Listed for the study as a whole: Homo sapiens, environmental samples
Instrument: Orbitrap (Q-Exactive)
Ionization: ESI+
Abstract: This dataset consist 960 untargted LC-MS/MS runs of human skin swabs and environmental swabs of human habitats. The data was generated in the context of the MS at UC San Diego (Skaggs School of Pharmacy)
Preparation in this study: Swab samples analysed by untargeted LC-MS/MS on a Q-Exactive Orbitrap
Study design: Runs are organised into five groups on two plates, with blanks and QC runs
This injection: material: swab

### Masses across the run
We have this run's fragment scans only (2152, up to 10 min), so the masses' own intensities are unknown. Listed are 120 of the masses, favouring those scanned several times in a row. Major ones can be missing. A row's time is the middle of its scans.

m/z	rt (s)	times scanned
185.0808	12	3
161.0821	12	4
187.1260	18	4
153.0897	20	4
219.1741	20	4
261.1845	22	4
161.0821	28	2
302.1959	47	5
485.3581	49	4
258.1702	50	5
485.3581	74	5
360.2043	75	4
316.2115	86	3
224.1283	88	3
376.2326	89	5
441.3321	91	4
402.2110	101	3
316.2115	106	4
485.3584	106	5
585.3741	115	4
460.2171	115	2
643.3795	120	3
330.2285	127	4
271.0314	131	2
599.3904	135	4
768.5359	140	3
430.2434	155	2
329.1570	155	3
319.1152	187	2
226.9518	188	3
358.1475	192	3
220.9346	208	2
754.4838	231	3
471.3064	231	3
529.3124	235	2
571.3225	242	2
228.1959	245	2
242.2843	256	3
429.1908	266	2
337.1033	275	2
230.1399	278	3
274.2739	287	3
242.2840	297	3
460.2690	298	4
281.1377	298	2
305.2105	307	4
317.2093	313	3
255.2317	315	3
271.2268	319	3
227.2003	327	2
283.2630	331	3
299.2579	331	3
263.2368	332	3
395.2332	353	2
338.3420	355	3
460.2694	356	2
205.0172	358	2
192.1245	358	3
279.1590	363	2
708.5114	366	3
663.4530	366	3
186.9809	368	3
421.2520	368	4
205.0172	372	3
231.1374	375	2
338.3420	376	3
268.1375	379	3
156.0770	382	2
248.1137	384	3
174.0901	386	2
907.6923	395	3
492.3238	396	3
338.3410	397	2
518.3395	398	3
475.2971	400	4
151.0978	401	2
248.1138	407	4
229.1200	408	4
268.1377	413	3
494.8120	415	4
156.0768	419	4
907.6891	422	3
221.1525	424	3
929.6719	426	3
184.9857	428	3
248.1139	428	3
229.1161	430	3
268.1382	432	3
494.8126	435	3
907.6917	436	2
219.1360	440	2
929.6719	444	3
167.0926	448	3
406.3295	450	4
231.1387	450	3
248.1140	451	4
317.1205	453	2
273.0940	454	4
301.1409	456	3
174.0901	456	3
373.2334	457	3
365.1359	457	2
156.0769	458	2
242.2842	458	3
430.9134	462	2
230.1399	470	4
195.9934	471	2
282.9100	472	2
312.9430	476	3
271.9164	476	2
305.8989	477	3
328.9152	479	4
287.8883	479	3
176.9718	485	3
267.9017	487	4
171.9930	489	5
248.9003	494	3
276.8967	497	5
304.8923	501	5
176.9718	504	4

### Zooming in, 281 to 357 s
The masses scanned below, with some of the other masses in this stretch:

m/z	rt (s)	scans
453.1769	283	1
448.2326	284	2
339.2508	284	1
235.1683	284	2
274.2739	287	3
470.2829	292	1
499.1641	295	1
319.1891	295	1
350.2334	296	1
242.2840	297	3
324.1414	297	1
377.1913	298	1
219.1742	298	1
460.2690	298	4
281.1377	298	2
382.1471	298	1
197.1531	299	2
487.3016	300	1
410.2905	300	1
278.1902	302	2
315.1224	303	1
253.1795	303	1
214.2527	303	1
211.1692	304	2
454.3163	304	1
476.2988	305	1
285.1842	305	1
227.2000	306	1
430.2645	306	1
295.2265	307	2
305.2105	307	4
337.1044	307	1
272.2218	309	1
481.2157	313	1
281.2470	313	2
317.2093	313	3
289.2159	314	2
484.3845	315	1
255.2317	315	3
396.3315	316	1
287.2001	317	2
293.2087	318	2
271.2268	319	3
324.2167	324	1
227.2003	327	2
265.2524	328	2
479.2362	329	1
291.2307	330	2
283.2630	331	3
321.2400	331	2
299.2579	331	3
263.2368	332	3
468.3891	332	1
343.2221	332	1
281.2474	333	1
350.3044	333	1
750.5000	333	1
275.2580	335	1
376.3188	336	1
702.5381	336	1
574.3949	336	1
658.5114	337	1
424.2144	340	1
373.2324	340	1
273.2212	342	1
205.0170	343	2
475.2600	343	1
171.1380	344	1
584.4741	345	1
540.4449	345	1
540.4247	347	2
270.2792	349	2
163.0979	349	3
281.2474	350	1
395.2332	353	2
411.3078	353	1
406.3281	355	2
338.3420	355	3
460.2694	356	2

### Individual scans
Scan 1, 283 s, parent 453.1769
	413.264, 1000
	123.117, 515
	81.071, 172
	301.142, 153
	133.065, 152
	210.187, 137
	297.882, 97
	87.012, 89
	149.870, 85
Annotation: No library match. No formula scored well. Fragments with one fitting formula: 123.117 C9H15+, 81.071 C6H9+.

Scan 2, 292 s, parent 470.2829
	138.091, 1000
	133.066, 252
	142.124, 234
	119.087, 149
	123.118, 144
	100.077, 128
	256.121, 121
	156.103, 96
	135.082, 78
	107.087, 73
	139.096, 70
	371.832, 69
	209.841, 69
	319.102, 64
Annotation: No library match. No formula scored well. Fragments with one fitting formula: 138.091 C8H12NO+.

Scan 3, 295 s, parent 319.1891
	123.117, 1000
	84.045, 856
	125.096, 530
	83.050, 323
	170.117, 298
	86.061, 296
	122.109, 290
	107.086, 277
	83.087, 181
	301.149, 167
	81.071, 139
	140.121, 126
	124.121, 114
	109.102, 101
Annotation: Ion formula probably C19H27O4+. This scan alone may not settle the call.
Fragment ions: 83.050 C5H7O+; 83.087 C6H11+; 107.086 C8H11+; 109.102 C8H13+; 123.117 C9H15+; 125.096 C8H13O+

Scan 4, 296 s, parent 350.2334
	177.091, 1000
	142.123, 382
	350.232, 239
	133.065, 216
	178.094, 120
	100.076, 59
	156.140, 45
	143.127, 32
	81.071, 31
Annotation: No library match. Formula candidates: C20H32NO4+, score 0.47. Fragments with one fitting formula: 142.123 C8H16NO+, 100.076 C5H10NO+.

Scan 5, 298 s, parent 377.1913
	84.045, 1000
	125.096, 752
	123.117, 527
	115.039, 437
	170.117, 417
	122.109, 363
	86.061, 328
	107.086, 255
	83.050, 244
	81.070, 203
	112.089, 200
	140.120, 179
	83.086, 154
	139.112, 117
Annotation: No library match. Formula candidates: C16H29N2O8+, score 0.44. Fragments with one fitting formula: 139.112 C9H15O+, 125.096 C8H13O+, 123.117 C9H15+, 115.039 C5H7O3+, 107.086 C8H11+, 86.061 C4H8NO+, 84.045 C4H6NO+, 83.086 C6H11+, 83.050 C5H7O+, 81.070 C6H9+. Often a marker: 84.045 (glutamate or glutamine fragment); isomers are possible.

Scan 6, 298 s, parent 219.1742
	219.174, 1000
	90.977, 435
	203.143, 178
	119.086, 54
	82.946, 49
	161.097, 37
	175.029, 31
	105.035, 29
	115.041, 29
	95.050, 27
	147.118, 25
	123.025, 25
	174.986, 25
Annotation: Ion formula probably C15H23O+.

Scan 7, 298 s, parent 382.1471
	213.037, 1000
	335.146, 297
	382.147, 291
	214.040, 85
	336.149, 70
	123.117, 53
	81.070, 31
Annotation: Ion formula probably C16H25NNaO8+.
Fragment ions: 123.117 C9H15+; 213.037 C7H10NaO6+; 382.147 precursor

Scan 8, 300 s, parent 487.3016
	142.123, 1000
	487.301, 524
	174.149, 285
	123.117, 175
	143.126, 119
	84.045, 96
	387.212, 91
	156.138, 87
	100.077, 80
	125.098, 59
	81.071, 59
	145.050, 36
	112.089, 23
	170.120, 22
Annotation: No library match. Formula candidates: C24H43N2O8+, score 0.30. Fragments with one fitting formula: 156.138 C9H18NO+, 123.117 C9H15+, 84.045 C4H6NO+.

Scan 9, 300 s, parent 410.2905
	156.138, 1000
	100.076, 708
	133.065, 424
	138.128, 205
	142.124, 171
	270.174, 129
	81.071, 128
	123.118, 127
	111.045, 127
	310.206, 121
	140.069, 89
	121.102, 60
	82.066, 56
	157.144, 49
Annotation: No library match. Formula candidates: C23H40NO5+, score 0.60. Under C23H40NO5+: assigned product ions: 156.138 C9H18NO+, 138.128 C9H16N+, 133.065 C9H9O+, 121.102 C9H13+, 100.076 C5H10NO+, 81.071 C6H9+.

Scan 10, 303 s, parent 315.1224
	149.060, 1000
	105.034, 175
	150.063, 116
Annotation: Likely Diethylene glycol dibenzoate, O=C(OCCOCCOC(=O)c1ccccc1)c1ccccc1 or a close isomer (C18H18O5, [M+H]+).
Fragment ions: 105.034 C7H5O+; 149.060 C9H9O2+
Candidates for C18H18O5 [M+H]+, with the chance of each: Diethylene glycol dibenzoate, O=C(OCCOCCOC(=O)c1ccccc1)c1ccccc1 (0.42); other (0.58)

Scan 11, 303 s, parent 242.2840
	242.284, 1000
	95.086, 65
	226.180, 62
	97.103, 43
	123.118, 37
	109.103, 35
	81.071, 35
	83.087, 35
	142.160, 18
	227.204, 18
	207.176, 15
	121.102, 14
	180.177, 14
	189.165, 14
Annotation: Ion formula probably C16H36N+.

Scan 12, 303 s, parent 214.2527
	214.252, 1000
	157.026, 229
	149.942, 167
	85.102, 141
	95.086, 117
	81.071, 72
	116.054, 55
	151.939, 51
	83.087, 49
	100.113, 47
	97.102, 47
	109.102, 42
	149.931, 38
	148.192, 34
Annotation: Ion formula probably C14H32N+.

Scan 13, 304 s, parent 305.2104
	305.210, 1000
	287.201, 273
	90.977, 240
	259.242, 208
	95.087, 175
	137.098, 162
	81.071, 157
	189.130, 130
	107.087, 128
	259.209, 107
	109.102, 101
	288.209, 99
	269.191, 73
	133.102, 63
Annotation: C19H29O3+; most likely C19H28O3 as [M+H]+. No structure assigned.

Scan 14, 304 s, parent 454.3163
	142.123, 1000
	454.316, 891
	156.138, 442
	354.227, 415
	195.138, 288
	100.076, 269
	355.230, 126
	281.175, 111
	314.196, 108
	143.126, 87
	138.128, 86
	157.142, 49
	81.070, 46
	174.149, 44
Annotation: C25H44NO6+; most likely C25H43NO6 as [M+H]+. No structure assigned.
Fragment ions: 81.070 C6H9+; 100.076 C5H10NO+; 138.128 C9H16N+; 142.123 C8H16NO+; 156.138 C9H18NO+; 174.149 C9H20NO2+; 195.138 C12H19O2+; 281.175 C16H25O4+; 314.196 C16H28NO5+; 354.227 C19H32NO5+; 454.316 precursor

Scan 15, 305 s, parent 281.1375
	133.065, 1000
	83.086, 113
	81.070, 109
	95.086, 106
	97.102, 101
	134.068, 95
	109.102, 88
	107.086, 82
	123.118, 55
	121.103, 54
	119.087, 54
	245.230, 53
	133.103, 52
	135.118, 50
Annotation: C15H21O5+; most likely C15H20O5 as [M+H]+. No structure assigned.
Fragment ions: 81.070 C6H9+; 83.086 C6H11+; 95.086 C7H11+; 97.102 C7H13+; 107.086 C8H11+; 109.102 C8H13+; 123.118 C9H15+; 133.065 C9H9O+

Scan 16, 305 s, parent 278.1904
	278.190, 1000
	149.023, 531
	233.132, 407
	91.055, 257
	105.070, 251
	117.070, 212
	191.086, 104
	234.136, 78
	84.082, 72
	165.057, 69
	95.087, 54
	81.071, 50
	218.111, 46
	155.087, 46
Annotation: The ion is C20H24N+.
Fragment ions: 81.071 C6H9+; 91.055 C7H7+; 95.087 C7H11+; 105.070 C8H9+; 117.070 C9H9+; 165.057 C12H7N+•; 191.086 C15H11+ (C5H13N lost); 233.132 C18H17+ (C2H7N lost); 278.190 precursor

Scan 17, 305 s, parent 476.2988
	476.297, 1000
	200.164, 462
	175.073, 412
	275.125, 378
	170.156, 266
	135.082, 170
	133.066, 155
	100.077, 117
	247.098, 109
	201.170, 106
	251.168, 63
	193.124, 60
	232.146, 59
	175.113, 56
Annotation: Appears at about the same time as scan 14, and together they fit one molecule, C25H43NO6, as [M+H]+ there and [M+Na]+ here. So this ion is probably C25H43NNaO6+.
Fragment ions: 100.077 C5H10NO+; 175.073 C9H12NaO2+; 175.113 C12H15O+; 200.164 C11H22NO2+; 232.146 C15H20O2+•; 247.098 C14H15O4+; 251.168 C18H21N+•; 476.297 precursor

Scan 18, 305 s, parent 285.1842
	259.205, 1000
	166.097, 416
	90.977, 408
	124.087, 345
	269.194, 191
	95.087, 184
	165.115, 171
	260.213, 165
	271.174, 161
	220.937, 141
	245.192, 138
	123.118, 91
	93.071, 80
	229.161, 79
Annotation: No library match. No formula scored well. Fragments with one fitting formula: 124.087 C6H10N3+.

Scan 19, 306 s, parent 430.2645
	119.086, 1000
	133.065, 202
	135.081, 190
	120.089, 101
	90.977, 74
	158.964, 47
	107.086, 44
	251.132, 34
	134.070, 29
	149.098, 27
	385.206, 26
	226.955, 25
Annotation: Ion formula probably C18H40NO10+. This spectrum alone may not be enough to confirm it.
Fragment ions: 107.086 C8H11+; 119.086 C9H11+; 133.065 C9H9O+; 135.081 C9H11O+
Candidates for C18H36O10 [M+NH4]+, with the chance of each: COCCOCCOCCOCCOCCOCCOCCOCC(=O)OC (0.30); other (0.70)

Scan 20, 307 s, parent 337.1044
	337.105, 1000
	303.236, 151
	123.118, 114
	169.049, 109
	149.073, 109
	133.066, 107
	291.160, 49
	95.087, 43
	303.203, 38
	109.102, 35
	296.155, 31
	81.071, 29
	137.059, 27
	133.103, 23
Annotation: Elutes with scan 10, and together they fit one molecule, C18H18O5, as [M+H]+ there and [M+Na]+ here. That would make the ion C18H18NaO5+.

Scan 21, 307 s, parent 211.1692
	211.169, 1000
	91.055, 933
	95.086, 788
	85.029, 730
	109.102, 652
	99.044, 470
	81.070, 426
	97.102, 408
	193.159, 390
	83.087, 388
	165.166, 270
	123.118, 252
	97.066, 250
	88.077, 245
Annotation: C13H23O2+; most likely C13H22O2 as [M+H]+. No structure assigned.
Fragment ions: 81.070 C6H9+; 85.029 C4H5O2+; 91.055 C7H7+; 95.086 C7H11+; 97.102 C7H13+; 99.044 C5H7O2+; 109.102 C8H13+; 193.159 C13H21O+ (H2O lost); 211.169 precursor

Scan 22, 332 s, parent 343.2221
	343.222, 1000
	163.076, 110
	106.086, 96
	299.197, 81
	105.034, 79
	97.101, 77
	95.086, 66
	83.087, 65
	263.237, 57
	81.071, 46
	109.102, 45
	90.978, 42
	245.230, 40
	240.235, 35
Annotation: Ion formula probably C17H31N2O5+. This scan alone may not settle the call.
Fragment ions: 95.086 C7H11+; 97.101 C7H13+; 105.034 C7H5O+; 106.086 C4H12NO2+; 109.102 C8H13+; 163.076 C10H11O2+; 299.197 C15H27N2O4+ (C2H4O lost); 343.222 precursor

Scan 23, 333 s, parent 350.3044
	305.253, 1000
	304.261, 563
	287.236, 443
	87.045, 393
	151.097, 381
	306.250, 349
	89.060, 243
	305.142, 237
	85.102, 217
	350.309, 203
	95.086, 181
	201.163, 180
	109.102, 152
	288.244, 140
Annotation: The ion is C22H40NO2+. This scan alone may not settle the call.

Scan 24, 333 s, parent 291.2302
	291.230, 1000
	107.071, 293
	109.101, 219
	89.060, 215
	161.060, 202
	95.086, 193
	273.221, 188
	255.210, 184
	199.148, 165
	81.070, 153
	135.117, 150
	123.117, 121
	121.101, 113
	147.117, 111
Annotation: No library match. No formula scored well. Mass differences fit H2O to 273.221, 2 H2O to 255.210. Fragments with one fitting formula: 147.117 C11H15+, 135.117 C10H15+, 123.117 C9H15+, 121.101 C9H13+, 109.101 C8H13+, 95.086 C7H11+, 89.060 C4H9O2+, 81.070 C6H9+. Often a marker: 89.060 (polyethylene glycol unit); isomers are possible.

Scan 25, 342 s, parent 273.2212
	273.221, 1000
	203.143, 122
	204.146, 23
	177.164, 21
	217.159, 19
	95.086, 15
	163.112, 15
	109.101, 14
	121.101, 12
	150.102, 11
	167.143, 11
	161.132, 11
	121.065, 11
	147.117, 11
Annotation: C19H29O+; most likely C19H28O as [M+H]+. No structure assigned.
Fragment ions: 95.086 C7H11+; 109.101 C8H13+; 121.065 C8H9O+; 121.101 C9H13+; 147.117 C11H15+; 161.132 C12H17+; 163.112 C11H15O+; 167.143 C11H19O+; 177.164 C13H21+ (C6H8O lost); 203.143 C14H19O+ (C5H10 lost); 217.159 C15H21O+ (C4H8 lost); 273.221 precursor

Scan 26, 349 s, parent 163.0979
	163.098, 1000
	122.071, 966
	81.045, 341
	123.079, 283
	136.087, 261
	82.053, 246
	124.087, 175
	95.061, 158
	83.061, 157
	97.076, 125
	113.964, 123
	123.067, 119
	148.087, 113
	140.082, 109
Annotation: The ion is C8H11N4+.
Fragment ions: 81.045 C4H5N2+ (C4H6N2 lost); 83.061 C4H7N2+ (C4H4N2 lost); 95.061 C5H7N2+ (C3H4N2 lost); 97.076 C5H9N2+ (C3H2N2 lost); 122.071 C6H8N3+ (C2H3N lost); 123.067 C5H7N4+ (C3H4 lost); 123.079 C6H9N3+•; 124.087 C6H10N3+ (C2HN lost); 136.087 C7H10N3+ (HCN lost); 163.098 precursor

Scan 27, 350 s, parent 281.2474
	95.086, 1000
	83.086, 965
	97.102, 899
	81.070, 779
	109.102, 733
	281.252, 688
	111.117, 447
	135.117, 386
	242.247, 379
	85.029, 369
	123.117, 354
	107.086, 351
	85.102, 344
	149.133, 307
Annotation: C18H32O2, [M+H]+: FA 18:2 or an isomer (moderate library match). Double-bond position and branching are not determined. (fatty acid).
Fragment ions: 81.070 C6H9+; 83.086 C6H11+; 85.102 C6H13+; 95.086 C7H11+; 97.102 C7H13+; 107.086 C8H11+; 109.102 C8H13+; 111.117 C8H15+; 123.117 C9H15+; 135.117 C10H15+; 149.133 C11H17+; 281.252 precursor

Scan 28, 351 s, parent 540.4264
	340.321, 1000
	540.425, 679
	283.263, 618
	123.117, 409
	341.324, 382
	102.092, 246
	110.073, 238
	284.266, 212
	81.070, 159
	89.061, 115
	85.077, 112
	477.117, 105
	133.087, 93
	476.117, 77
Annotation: C31H58NO6+; most likely C31H57NO6 as [M+H]+. No structure assigned. Class: Fatty Acyls.
Fragment ions: 81.070 C6H9+; 102.092 C5H12NO+; 123.117 C9H15+; 340.321 C21H42NO2+; 540.425 precursor
Candidates for C31H57NO6 [M+H]+, with the chance of each: CCCCCCCCCCCCCCCC(=O)OCCN1C(C)(C)CC(OC(=O)CCC(=O)O)CC1(C)C (in silico) (0.23); other (0.77)

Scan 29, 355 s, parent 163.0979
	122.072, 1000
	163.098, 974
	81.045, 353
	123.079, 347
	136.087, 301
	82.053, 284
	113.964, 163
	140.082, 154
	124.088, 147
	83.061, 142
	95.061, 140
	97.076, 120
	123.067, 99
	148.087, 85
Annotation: The ion is C8H11N4+.
Fragment ions: 81.045 C4H5N2+ (C4H6N2 lost); 83.061 C4H7N2+ (C4H4N2 lost); 95.061 C5H7N2+ (C3H4N2 lost); 97.076 C5H9N2+ (C3H2N2 lost); 122.072 C6H8N3+ (C2H3N lost); 123.067 C5H7N4+ (C3H4 lost); 123.079 C6H9N3+•; 124.088 C6H10N3+ (C2HN lost); 136.087 C7H10N3+ (HCN lost); 163.098 precursor

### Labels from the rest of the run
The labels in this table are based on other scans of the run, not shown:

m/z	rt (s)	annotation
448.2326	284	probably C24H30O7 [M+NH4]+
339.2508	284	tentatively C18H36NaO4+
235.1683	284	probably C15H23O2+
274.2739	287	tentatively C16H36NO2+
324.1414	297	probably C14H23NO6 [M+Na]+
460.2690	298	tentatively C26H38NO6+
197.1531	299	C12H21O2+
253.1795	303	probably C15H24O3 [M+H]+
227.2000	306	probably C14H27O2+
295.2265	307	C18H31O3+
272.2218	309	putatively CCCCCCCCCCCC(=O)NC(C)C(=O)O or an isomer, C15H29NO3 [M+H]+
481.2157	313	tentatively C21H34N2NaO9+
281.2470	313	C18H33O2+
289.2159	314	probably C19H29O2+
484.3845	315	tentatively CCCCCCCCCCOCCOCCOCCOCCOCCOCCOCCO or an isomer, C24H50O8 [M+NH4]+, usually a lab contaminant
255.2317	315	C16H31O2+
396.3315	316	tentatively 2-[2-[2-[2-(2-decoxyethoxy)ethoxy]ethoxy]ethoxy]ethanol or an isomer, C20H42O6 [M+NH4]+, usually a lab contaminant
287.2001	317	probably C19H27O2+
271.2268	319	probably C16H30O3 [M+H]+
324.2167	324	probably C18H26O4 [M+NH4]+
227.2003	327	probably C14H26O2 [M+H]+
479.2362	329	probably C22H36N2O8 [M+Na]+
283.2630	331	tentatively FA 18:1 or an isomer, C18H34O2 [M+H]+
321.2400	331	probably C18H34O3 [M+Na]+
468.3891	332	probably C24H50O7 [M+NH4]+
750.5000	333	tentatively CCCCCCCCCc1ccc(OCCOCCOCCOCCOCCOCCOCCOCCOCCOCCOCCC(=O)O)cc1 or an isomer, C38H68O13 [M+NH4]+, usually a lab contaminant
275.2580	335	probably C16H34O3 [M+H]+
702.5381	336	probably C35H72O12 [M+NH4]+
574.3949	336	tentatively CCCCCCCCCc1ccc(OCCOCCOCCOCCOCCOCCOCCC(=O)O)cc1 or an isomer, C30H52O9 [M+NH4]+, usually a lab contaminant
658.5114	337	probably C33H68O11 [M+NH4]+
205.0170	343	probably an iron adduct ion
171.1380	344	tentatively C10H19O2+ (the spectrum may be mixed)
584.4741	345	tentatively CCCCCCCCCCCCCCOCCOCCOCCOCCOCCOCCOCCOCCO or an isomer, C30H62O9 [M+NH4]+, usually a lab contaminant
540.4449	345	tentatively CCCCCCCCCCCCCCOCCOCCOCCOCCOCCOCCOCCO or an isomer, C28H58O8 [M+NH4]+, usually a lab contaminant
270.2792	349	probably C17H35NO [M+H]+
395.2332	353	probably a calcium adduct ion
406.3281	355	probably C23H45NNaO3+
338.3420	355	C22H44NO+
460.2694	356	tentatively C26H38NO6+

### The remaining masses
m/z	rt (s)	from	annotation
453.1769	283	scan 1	unknown
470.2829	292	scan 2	unknown
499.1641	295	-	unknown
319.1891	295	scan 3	tentatively C19H27O4+
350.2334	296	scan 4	unknown
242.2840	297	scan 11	tentatively C16H36N+
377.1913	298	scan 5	unknown
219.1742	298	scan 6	tentatively C15H23O+
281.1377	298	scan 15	probably C15H20O5 [M+H]+
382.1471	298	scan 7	tentatively C16H25NNaO8+
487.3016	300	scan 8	unknown
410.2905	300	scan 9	unknown
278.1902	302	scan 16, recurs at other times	C20H24N+ (perhaps background, or a peak's tail)
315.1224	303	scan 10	likely Diethylene glycol dibenzoate or an isomer, C18H18O5 [M+H]+, usually a lab contaminant
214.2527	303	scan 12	tentatively C14H32N+
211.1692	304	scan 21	probably C13H22O2 [M+H]+
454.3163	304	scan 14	probably C25H43NO6 [M+H]+
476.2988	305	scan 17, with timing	probably [M+Na]+ of the molecule that gives 454.3163 (C25H43NO6)
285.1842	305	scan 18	unknown
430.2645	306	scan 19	tentatively C18H40NO10+
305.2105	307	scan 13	probably C19H28O3 [M+H]+
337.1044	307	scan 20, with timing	probably [M+Na]+ of the molecule that gives 315.1224 (likely Diethylene glycol dibenzoate or an isomer), usually a lab contaminant
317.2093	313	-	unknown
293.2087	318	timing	probably [M+Na]+ of the molecule that gives 271.2268 (C16H30O3)
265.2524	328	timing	probably [M+H-H2O]+ of the molecule that gives 283.2630 (tentatively FA 18:1 or an isomer)
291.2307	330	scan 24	unknown
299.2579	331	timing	probably [M+H]+ of the molecule that gives 321.2400 (C18H34O3)
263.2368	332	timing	probably [M+H-2H2O]+ of the molecule that gives 321.2400 (C18H34O3)
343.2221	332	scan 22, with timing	tentatively C17H31N2O5+, though it may just be [M+2Na-H]+ of the molecule that gives 321.2400 (C18H34O3)
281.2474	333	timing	probably [M+H-H2O]+ of the molecule that gives 321.2400 (C18H34O3)
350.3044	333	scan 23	probably C22H40NO2+
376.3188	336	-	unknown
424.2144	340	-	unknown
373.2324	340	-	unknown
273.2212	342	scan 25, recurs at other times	probably C19H28O [M+H]+ (perhaps background, or a peak's tail)
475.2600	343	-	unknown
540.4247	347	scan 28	probably C31H57NO6 [M+H]+
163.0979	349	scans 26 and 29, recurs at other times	C8H11N4+ (perhaps background, or a peak's tail)
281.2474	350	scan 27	tentatively FA 18:2 or an isomer, C18H32O2 [M+H]+
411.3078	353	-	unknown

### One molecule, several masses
- At 303 s, 2 masses probably come from one molecule, likely Diethylene glycol dibenzoate or an isomer (C18H18O5), usually a lab contaminant: 315.1224 [M+H]+ and 337.1044 [M+Na]+.
- At 304 s, 2 masses probably come from one molecule, C25H43NO6: 454.3163 [M+H]+ and 476.2988 [M+Na]+.
- At 319 s, 2 masses probably come from one molecule, C16H30O3: 271.2268 [M+H]+ and 293.2087 [M+Na]+.
- At 331 s, 2 masses probably come from one molecule, tentatively FA 18:1 or an isomer (C18H34O2): 283.2630 [M+H]+ and 265.2524 [M+H-H2O]+.
- At 331 s, 4 masses probably come from one molecule, C18H34O3: 321.2400 [M+Na]+, 299.2579 [M+H]+, 281.2474 [M+H-H2O]+ and 263.2368 [M+H-2H2O]+.